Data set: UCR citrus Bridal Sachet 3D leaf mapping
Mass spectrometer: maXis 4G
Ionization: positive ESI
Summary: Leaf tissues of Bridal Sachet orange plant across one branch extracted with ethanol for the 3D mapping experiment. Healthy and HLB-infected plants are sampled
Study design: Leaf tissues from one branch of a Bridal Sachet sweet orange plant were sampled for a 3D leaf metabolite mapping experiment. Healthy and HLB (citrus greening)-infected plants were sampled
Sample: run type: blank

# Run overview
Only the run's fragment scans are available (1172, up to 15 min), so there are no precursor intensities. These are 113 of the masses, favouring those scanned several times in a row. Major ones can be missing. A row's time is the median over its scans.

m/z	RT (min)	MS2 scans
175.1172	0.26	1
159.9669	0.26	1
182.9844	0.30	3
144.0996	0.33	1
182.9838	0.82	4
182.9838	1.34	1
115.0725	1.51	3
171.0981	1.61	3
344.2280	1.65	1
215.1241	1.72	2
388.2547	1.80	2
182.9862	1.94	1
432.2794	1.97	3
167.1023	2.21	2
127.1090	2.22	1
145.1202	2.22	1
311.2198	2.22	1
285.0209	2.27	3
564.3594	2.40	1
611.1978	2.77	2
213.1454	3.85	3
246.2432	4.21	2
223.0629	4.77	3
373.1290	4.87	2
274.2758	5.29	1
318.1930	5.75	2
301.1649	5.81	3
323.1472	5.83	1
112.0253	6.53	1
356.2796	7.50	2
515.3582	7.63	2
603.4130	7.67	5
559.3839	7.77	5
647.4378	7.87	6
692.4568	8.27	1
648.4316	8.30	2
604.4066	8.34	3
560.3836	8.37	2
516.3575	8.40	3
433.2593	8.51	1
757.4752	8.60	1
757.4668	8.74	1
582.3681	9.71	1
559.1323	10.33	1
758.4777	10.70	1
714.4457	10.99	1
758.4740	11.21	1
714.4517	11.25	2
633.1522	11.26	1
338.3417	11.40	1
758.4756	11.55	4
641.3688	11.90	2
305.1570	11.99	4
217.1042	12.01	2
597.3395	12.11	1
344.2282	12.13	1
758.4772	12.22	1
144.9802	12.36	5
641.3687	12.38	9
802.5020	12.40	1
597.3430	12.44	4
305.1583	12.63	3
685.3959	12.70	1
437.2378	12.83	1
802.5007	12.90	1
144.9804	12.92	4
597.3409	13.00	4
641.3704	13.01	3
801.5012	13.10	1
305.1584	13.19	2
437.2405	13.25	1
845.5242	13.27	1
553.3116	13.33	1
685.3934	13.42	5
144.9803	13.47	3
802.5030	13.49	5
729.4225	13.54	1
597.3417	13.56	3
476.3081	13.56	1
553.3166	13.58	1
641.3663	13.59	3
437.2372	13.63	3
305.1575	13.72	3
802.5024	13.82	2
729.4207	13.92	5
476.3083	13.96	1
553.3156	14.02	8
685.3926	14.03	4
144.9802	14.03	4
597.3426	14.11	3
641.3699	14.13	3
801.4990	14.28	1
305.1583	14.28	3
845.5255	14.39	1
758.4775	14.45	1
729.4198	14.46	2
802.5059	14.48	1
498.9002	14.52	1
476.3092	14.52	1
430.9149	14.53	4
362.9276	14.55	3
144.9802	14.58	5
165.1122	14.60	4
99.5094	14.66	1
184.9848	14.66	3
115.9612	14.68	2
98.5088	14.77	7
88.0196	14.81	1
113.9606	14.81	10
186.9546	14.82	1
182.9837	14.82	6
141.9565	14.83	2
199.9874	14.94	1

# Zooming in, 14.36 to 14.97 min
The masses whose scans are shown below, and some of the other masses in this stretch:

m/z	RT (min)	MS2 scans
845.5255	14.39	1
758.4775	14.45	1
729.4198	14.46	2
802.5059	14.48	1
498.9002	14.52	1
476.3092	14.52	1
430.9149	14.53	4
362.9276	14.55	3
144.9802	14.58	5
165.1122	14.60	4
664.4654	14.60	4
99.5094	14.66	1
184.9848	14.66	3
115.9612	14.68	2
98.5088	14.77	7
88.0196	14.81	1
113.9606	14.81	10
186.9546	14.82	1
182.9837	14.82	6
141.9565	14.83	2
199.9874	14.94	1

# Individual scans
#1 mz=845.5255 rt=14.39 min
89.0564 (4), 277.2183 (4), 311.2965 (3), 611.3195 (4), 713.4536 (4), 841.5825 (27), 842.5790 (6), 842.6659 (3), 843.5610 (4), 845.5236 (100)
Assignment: The ion is C42H78NaO15+. This ion alone may not settle the call.

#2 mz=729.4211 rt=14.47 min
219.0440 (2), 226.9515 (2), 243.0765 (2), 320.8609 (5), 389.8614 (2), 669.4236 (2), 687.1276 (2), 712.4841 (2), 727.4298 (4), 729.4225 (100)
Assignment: Ion formula probably C39H62NaO11+. This scan alone may not settle the call.

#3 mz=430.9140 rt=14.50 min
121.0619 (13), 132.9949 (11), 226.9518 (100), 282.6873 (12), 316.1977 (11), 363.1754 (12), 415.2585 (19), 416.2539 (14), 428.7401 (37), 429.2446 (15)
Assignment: Reads as salt cluster ion. This scan alone may not settle the call.

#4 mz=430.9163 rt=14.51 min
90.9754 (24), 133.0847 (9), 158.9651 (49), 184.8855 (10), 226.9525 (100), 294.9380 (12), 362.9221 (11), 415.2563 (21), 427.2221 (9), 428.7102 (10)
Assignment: Reads as salt cluster ion. This scan alone may not settle the call.

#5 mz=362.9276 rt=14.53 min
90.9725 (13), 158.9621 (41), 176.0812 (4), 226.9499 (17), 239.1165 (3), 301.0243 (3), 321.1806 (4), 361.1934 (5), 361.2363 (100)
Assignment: Reads as salt cluster ion. This scan alone may not settle the call.

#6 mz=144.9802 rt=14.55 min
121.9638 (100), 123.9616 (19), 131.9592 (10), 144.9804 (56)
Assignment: Reads as inorganic or metal-containing ion. This scan alone may not settle the call.

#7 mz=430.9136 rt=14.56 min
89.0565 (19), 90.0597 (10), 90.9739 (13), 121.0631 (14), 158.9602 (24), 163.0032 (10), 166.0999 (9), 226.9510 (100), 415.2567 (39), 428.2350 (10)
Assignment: Reads as salt cluster ion. This scan alone may not settle the call.

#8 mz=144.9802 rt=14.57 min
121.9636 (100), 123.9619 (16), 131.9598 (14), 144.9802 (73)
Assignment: Reads as inorganic or metal-containing ion. This scan alone may not settle the call.

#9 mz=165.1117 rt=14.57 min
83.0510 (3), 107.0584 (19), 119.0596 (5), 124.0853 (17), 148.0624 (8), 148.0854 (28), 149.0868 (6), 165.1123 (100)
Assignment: Precursor loses NH3 to 148.0854. Fragment formulas: 148.0854 C8H10N3+, 124.0853 C6H10N3+, 107.0584 C6H7N2+. Ion formula probably C8H13N4+.

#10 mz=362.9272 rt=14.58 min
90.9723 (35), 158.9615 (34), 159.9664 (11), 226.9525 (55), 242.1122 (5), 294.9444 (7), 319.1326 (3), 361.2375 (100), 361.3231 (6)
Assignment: Reads as salt cluster ion. This scan alone may not settle the call.

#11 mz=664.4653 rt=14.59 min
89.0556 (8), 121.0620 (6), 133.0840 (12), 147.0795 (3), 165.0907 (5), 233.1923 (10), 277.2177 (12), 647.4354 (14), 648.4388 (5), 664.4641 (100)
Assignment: Precursor loses NH3 to 647.4354. [M+NH4]+ of C34H62O11; best candidate, uncertain: Oxtoxynol-10, CC(C)(C)CC(C)(C)c1ccc(OCCOCCOCCOCCOCCOCCOCCOCCOCCOCCO)cc1.
Structure candidates for C34H62O11 [M+NH4]+, most likely first: Oxtoxynol-10, CC(C)(C)CC(C)(C)c1ccc(OCCOCCOCCOCCOCCOCCOCCOCCOCCOCCO)cc1, p=58%; CCCCCCCCc1ccc(OCCOCCOCCOCCOCCOCCOCCOCCOCCOCCO)cc1, p=10%; CCCCCC(C)(C)c1ccc(OCCOCCOCCOCCOCCOCCOCCOCCOCCOCCO)cc1, p=4%; something else, p=28%

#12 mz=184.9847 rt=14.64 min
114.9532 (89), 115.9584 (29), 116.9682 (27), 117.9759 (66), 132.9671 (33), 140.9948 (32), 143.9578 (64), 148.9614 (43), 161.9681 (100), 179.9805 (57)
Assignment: Reads as inorganic or metal-containing ion.

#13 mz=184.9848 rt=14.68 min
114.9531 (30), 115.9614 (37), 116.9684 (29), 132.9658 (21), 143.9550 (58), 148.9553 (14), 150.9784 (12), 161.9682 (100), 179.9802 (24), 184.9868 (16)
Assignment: Reads as inorganic or metal-containing ion.

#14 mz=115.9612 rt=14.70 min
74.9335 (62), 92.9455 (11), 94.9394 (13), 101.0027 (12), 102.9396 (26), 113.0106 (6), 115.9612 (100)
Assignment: Reads as inorganic or metal-containing ion. This scan alone may not settle the call.

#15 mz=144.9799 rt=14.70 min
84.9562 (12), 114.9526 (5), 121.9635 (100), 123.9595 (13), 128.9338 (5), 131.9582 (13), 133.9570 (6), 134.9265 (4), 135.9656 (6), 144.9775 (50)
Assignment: Reads as inorganic or metal-containing ion. This scan alone may not settle the call.

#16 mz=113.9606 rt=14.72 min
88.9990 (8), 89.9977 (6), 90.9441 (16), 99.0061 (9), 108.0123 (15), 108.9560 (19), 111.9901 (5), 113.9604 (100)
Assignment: Reads as inorganic or metal-containing ion. This scan alone may not settle the call.

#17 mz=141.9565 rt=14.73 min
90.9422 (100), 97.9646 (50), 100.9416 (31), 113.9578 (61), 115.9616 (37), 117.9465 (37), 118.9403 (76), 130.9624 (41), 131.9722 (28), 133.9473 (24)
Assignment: Reads as inorganic or metal-containing ion. This scan alone may not settle the call.

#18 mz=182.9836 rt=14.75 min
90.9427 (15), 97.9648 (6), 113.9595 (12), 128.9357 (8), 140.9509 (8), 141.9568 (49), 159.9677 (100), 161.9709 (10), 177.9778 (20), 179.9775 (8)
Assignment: Reads as inorganic or metal-containing ion.

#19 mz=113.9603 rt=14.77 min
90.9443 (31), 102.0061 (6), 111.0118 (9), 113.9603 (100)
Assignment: Reads as inorganic or metal-containing ion.

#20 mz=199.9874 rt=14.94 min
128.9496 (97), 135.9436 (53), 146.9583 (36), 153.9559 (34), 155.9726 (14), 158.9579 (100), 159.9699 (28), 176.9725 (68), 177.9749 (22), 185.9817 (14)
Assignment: Reads as inorganic or metal-containing ion.

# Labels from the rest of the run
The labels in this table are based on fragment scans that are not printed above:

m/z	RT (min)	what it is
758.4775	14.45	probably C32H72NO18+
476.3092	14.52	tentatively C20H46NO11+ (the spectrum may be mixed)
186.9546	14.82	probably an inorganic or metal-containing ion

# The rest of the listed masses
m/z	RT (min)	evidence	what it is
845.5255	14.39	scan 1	probably C42H78NaO15+
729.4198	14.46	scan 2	tentatively C39H62NaO11+, in a PEG-type series, so probably a contaminant
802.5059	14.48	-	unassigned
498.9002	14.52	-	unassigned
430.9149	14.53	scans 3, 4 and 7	probably a salt cluster ion
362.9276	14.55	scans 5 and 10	probably a salt cluster ion
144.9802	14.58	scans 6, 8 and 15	probably an inorganic or metal-containing ion
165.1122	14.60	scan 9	tentatively C8H13N4+
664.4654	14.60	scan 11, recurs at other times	tentatively Oxtoxynol-10, C34H62O11 [M+NH4]+, usually a lab contaminant (perhaps background, or a peak's tail)
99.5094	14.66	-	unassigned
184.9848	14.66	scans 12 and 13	probably an inorganic or metal-containing ion
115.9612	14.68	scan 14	probably an inorganic or metal-containing ion
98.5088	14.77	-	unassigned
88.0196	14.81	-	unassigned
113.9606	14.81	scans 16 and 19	probably an inorganic or metal-containing ion
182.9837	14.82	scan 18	probably an inorganic or metal-containing ion
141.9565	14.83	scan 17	probably an inorganic or metal-containing ion
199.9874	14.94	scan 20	probably an inorganic or metal-containing ion